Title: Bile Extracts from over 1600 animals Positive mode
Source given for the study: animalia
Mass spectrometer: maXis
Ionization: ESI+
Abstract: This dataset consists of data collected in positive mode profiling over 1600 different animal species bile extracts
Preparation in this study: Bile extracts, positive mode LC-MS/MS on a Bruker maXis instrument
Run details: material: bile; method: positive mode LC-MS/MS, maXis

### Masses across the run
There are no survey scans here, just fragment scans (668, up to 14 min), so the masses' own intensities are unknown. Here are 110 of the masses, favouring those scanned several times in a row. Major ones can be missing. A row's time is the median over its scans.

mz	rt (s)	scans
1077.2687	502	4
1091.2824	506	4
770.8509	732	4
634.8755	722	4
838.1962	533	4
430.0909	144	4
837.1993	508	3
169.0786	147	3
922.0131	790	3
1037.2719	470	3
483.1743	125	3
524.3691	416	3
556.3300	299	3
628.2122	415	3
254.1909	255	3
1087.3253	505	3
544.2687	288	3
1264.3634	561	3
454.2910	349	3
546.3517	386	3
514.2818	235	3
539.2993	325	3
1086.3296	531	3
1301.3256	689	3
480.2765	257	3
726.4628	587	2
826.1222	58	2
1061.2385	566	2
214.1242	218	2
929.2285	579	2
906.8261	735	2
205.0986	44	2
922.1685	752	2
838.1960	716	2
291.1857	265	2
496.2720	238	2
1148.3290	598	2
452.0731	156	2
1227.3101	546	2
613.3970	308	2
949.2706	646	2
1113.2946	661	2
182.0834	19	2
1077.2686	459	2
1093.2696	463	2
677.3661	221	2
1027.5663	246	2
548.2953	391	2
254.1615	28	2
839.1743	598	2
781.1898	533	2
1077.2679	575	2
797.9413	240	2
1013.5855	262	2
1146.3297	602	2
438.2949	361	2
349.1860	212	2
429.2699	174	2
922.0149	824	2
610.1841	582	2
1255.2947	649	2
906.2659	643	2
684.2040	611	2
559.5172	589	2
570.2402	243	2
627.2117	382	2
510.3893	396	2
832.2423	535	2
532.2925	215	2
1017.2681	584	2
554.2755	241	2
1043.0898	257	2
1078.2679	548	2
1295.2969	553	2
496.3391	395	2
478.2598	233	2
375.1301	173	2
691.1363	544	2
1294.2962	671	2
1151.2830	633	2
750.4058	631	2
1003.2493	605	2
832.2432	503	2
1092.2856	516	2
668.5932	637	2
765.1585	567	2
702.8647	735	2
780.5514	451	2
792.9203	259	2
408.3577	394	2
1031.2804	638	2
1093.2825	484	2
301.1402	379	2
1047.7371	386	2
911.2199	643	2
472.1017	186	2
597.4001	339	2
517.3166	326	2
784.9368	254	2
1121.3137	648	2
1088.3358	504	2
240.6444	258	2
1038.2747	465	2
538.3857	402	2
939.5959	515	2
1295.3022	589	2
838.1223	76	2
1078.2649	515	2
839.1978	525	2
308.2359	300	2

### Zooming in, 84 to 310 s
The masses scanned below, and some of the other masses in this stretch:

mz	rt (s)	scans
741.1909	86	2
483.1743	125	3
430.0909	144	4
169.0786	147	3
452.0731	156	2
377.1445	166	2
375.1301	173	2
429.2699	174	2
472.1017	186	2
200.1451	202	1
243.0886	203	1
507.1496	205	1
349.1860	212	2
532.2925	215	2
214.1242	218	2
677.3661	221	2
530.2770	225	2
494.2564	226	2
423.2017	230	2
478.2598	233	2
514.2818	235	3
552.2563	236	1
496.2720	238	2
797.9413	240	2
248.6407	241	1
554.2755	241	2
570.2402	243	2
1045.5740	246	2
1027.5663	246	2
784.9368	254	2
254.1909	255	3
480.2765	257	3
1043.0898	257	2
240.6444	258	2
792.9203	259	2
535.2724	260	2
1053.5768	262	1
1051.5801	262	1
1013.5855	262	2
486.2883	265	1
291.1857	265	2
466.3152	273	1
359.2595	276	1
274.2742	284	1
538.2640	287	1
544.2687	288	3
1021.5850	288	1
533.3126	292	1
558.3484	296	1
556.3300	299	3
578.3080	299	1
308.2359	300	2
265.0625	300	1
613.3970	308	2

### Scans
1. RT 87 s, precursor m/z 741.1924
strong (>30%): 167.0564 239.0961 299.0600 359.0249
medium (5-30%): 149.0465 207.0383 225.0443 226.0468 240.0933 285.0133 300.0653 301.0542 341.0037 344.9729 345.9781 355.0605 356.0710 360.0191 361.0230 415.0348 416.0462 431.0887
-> Reads as siloxane background ion.

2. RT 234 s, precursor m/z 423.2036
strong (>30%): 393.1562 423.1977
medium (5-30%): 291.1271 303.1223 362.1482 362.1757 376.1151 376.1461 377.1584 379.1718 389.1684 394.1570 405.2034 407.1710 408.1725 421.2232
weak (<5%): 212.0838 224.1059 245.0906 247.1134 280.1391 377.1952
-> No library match. Ranked ion formulas (unconfirmed): C23H27N4O4+ 0.19.

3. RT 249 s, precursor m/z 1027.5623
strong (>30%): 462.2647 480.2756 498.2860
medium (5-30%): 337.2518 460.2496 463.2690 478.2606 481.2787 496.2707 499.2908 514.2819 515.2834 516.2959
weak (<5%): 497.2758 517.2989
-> Tentative composition C52H87N2O14S2+. Likely class: Steroids and steroid derivatives.

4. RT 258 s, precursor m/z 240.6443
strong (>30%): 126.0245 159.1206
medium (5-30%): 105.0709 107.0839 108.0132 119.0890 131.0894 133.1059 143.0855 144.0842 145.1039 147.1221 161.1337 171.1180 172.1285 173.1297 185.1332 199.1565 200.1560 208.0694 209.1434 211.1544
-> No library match. No formula scored well.

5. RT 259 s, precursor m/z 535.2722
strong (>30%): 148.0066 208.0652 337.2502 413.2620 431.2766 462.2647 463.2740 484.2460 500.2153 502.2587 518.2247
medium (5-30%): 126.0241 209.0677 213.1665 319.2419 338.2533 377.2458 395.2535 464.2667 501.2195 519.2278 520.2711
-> Composition C27H44NaO7S+; not identified further. Another ion of the same compound would help confirm this. Much of the strong signal is not assigned to this ion.

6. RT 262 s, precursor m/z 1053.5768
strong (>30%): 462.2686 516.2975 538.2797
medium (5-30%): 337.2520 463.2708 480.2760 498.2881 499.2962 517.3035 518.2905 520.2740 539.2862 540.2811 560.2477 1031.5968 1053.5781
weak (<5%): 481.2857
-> Composition C52H90N2NaO14S2+; not identified further. Much of the strong signal is not assigned to this ion.

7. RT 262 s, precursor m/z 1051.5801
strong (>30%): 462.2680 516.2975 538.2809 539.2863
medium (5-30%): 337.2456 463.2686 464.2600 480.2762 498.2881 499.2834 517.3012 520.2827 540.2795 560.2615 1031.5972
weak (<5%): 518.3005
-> Tentative composition C54H89N2O14P2+. The call may need more than this one scan.

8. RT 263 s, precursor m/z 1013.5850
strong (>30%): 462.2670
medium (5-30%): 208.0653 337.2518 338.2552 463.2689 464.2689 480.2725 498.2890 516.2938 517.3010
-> Tentative composition C52H89N2O13S2+. Another ion of the same compound would help confirm this.
Assigned peaks: 208.0653 C7H14NO4S+

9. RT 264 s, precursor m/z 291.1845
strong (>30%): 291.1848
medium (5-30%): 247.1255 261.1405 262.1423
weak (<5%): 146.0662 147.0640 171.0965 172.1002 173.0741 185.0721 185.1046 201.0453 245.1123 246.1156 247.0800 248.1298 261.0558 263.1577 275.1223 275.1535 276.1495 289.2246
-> Tentative composition C20H23N2+.
Assigned peaks: 291.1848 C20H23N2+ precursor; 275.1535 C19H19N2+ (CH4 lost); 263.1577 C18H19N2+ (C2H4 lost); 261.1405 C18H17N2+ (C2H6 lost); 247.1255 C17H15N2+ (C3H8 lost)

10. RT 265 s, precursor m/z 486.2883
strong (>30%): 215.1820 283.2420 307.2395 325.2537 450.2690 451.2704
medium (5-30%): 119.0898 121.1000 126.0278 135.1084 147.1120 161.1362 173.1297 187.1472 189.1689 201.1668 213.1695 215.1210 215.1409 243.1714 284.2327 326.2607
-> Ion C25H44NO6S+, likely [M+H]+ of C25H43NO6S; structure open. Likely class: Steroids and steroid derivatives.
Chance of each structure for C25H43NO6S [M+H]+: CC(CC(=O)NCCS(=O)(=O)O)C1CCC2C1C(C)CC1C2C(O)CC2CC(O)CCC21C (17%); CC(CC(=O)NCCS(=O)(=O)O)C1CCC2C3CCC4CC(O)CCC4(C)C3CC(O)C12C (in silico) (10%); CC(CC(=O)NCCS(=O)(=O)O)C1CCC2C3C(O)CC4CC(O)CCC4(C)C3CCC12C (8%); none of these (65%)
Assigned peaks: 450.2690 C25H40NO4S+ (2 H2O lost); 325.2537 C23H33O+; 283.2420 C21H31+; 213.1695 C13H25S+; 189.1689 C11H25S+; 187.1472 C14H19+; 161.1362 C9H21S+; 121.1000 C9H13+; 119.0898 C6H15S+

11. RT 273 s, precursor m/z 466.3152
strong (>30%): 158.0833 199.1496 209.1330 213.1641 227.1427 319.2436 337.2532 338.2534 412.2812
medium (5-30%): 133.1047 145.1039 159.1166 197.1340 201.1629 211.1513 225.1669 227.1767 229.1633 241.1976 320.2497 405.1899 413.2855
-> Level 3: C26H43NO6 | [M+H]+ | glycocholic acid or isomer | C12(C)CCC(O)CC1CC(O)C1C2CC(O)C2(C)C(C(C)CCC(=O)NCC(=O)O)CCC12. Belongs to Lipids and lipid-like molecules / Steroids and steroid derivatives.
Assigned peaks: 338.2534 C16H36NO6+; 337.2532 C24H33O+; 319.2436 C24H31+; 241.1976 C18H25+; 227.1427 C16H19O+; 225.1669 C17H21+; 213.1641 C16H21+; 211.1513 C16H19+; 209.1330 C16H17+; 201.1629 C15H21+; 199.1496 C15H19+; 197.1340 C15H17+; 159.1166 C12H15+; 158.0833 C7H12NO3+

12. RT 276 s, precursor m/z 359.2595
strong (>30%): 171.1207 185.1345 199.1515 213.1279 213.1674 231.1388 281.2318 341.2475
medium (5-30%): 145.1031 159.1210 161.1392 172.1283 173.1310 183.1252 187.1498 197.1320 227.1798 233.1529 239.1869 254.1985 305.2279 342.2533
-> [M+H-2H2O]+ of C23H38O5, probably Norcholic acid, CC(CC(=O)O)C1CCC2C3C(O)CC4CC(O)CCC4(C)C3CC(O)C12C.
Chance of each structure for C23H38O5 [M+H-2H2O]+: Norcholic acid, CC(CC(=O)O)C1CCC2C3C(O)CC4CC(O)CCC4(C)C3CC(O)C12C (74%); Noravicholic acid, CC(CC(=O)O)C1C(O)CC2C3C(O)CC4CC(O)CCC4(C)C3CCC21C (5%); none of these (21%)
Assigned peaks: 341.2475 C23H33O2+ (H2O lost); 305.2279 C23H29+ (3 H2O lost); 233.1529 C15H21O2+; 231.1388 C15H19O2+; 227.1798 C17H23+; 213.1279 C15H17O+; 197.1320 C15H17+; 187.1498 C14H19+; 185.1345 C14H17+; 145.1031 C11H13+

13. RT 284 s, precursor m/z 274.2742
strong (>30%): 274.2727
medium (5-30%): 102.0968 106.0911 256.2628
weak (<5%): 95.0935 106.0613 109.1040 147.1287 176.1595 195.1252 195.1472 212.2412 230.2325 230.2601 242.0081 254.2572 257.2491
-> Composition C16H36NO2+; not identified further. A better scan would help confirm this.

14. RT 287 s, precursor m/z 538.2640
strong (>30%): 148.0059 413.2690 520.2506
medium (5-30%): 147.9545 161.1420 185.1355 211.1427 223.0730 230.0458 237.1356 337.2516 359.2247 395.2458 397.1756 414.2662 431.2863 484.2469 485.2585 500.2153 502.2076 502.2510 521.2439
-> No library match. No formula scored well. Mass differences fit NH3 to 521.2439. Small ions: 161.1420 C6H17N4O+.

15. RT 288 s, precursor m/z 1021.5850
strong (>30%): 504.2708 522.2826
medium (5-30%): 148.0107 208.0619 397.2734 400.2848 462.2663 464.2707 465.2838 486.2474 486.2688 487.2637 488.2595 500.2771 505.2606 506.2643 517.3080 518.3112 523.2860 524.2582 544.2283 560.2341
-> Tentative composition C52H90N2NaO12S2+. A better scan would help confirm this.
Assigned peaks: 208.0619 C10H10NO4+

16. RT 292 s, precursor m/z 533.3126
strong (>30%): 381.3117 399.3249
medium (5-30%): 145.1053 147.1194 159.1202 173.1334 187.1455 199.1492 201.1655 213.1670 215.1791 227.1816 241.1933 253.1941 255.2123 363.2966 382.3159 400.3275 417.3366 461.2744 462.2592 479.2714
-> Composition C27H49O8S+; not identified further. Much of the strong signal is not assigned to this ion.

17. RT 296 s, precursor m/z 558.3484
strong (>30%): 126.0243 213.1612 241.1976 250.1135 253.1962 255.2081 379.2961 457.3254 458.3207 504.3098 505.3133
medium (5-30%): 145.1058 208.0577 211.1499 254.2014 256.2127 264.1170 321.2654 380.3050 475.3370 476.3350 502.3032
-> Tentative composition C29H52NO7S+. Likely class: Steroids and steroid derivatives.
Chance of each structure for C29H51NO7S [M+H]+: CC(CCCC(C)C1CCC2C3C(O)CC4CC(O)CCC4(C)C3CC(O)C12C)C(=O)NCCS(=O)(=O)O (21%); none of these (79%)
Assigned peaks: 380.3050 C19H42NO6+; 256.2127 C15H30NS+; 253.1962 C19H25+; 250.1135 C10H20NO4S+; 211.1499 C16H19+; 145.1058 C8H17S+; 126.0243 C2H8NO3S+

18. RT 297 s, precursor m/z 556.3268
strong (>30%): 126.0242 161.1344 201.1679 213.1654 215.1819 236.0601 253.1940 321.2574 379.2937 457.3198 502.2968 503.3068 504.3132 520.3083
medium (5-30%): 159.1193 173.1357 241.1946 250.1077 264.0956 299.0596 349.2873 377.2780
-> Ion C29H50NO7S+, likely [M+H]+ of C29H49NO7S; structure open. Likely class: Steroids and steroid derivatives.
Chance of each structure for C29H49NO7S [M+H]+: CC(C(=O)CCC(C)C1CCC2C3C(O)CC4CC(O)CCC4(C)C3CCC12C)C(=O)NCCS(=O)(=O)O (in silico) (23%); none of these (77%)
Assigned peaks: 520.3083 C29H46NO5S+ (2 H2O lost); 503.3068 C26H47O7S+ (C3H3N lost); 502.2968 C29H44NO4S+ (3 H2O lost); 457.3198 C25H45O7+ (C4H5NS lost); 349.2873 C26H37+; 253.1940 C19H25+; 250.1077 C13H16NO4+; 241.1946 C18H25+; 236.0601 C8H14NO5S+; 213.1654 C16H21+; 201.1679 C12H25S+; 173.1357 C10H21S+; 161.1344 C12H17+; 159.1193 C9H19S+; 126.0242 C2H8NO3S+

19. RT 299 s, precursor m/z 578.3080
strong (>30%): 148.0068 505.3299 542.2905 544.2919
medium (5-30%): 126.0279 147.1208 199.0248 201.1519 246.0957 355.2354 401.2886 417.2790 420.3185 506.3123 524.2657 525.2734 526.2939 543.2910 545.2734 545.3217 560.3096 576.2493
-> Appears at about the same time as scan 18, and the two masses fit one molecule, C29H49NO7S, as [M+H]+ there and [M+Na]+ here. That would make the ion C29H49NNaO7S+.
Assigned peaks: 560.3096 C29H47NNaO6S+ (H2O lost); 420.3185 C22H46NO4S+; 199.0248 C8H7O6+; 148.0068 C4H6NO3S+; 147.1208 C8H19S+

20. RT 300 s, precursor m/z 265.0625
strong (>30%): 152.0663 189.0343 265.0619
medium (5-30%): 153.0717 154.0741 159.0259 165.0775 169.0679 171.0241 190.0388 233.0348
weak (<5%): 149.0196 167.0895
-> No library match. Ranked ion formulas (unconfirmed): C12H13N2O3S+ 0.25.

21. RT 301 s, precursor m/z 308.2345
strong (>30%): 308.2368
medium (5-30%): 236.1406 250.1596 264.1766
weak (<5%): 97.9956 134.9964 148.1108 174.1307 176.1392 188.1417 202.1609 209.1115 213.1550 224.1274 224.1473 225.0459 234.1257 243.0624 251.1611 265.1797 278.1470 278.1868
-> Tentative composition C22H30N+. A better scan would help confirm this.
Assigned peaks: 308.2368 C22H30N+ precursor; 264.1766 C19H22N+ (C3H8 lost); 250.1596 C18H20N+ (C4H10 lost); 202.1609 C14H20N+

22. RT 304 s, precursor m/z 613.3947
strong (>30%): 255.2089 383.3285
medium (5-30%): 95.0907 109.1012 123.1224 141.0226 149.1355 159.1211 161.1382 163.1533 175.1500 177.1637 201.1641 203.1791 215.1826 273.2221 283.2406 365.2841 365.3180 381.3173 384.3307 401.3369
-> Ion C33H57O10+, likely [M+H]+ of C33H56O10; structure open. Likely class: Steroids and steroid derivatives. A better scan would help confirm this.
Assigned peaks: 383.3285 C27H43O+; 283.2406 C21H31+; 273.2221 C19H29O+; 215.1826 C16H23+; 203.1791 C15H23+; 201.1641 C15H21+; 177.1637 C13H21+; 175.1500 C13H19+; 109.1012 C8H13+

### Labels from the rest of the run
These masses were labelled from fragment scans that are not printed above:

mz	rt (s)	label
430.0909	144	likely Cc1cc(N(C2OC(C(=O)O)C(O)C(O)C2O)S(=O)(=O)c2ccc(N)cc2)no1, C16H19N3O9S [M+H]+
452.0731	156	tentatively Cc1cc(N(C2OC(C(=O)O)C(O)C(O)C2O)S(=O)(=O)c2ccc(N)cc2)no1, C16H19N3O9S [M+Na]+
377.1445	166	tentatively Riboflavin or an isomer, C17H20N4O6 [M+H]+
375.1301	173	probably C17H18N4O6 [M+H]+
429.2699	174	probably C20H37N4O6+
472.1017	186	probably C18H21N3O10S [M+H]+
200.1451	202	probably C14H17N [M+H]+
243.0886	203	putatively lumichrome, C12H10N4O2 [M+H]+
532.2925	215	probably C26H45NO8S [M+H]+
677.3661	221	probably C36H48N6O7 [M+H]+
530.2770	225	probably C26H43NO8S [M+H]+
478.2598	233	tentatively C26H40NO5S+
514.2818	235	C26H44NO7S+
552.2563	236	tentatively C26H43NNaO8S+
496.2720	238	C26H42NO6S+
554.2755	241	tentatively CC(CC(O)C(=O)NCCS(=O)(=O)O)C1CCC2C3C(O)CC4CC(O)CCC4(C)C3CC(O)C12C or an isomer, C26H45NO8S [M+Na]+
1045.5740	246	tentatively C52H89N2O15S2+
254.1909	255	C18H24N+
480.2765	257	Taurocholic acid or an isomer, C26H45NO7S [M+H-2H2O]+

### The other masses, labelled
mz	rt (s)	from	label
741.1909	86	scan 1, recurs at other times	probably a siloxane background ion (perhaps background, or a peak's tail)
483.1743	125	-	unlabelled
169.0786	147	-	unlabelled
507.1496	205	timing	probably [2M+Na]+ of the molecule that gives 243.0886 (putatively lumichrome)
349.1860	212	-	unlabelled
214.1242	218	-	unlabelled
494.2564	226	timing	probably [M+H-2H2O]+ of the molecule that gives 530.2770 (C26H43NO8S)
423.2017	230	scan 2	unlabelled
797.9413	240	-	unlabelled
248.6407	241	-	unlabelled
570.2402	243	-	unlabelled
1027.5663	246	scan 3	tentatively C52H87N2O14S2+
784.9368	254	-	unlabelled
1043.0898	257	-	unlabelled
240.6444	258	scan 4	unlabelled
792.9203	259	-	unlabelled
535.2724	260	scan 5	probably C27H44NaO7S+ (the spectrum may be mixed)
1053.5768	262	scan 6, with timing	probably [2M+Na]+ of the molecule that gives 480.2765 (Taurocholic acid or an isomer)
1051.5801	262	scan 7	tentatively C54H89N2O14P2+
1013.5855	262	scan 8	tentatively C52H89N2O13S2+
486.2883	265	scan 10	probably C25H43NO6S [M+H]+
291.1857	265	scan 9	tentatively C20H23N2+
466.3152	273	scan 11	tentatively glycocholic acid or an isomer, C26H43NO6 [M+H]+
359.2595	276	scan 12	likely Norcholic acid, C23H38O5 [M+H-2H2O]+
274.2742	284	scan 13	probably C16H36NO2+
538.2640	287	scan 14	unlabelled
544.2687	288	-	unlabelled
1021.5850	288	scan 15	tentatively C52H90N2NaO12S2+
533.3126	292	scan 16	probably C27H49O8S+ (the spectrum may be mixed)
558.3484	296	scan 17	tentatively C29H52NO7S+
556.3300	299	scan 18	probably C29H49NO7S [M+H]+
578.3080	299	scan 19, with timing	probably [M+Na]+ of the molecule that gives 556.3300 (C29H49NO7S)
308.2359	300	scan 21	tentatively C22H30N+
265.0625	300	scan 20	unlabelled
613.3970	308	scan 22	probably C33H56O10 [M+H]+

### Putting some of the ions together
- At 203 s, 2 masses probably come from one molecule, putatively lumichrome (C12H10N4O2): 243.0886 [M+H]+ and 507.1496 [2M+Na]+.
- At 225 s, 2 masses probably come from one molecule, C26H43NO8S: 530.2770 [M+H]+ and 494.2564 [M+H-2H2O]+.
- At 257 s, 2 masses probably come from one molecule, Taurocholic acid or an isomer (C26H45NO7S): 480.2765 [M+H-2H2O]+ and 1053.5768 [2M+Na]+.
- At 299 s, 2 masses probably come from one molecule, C29H49NO7S: 556.3300 [M+H]+ and 578.3080 [M+Na]+.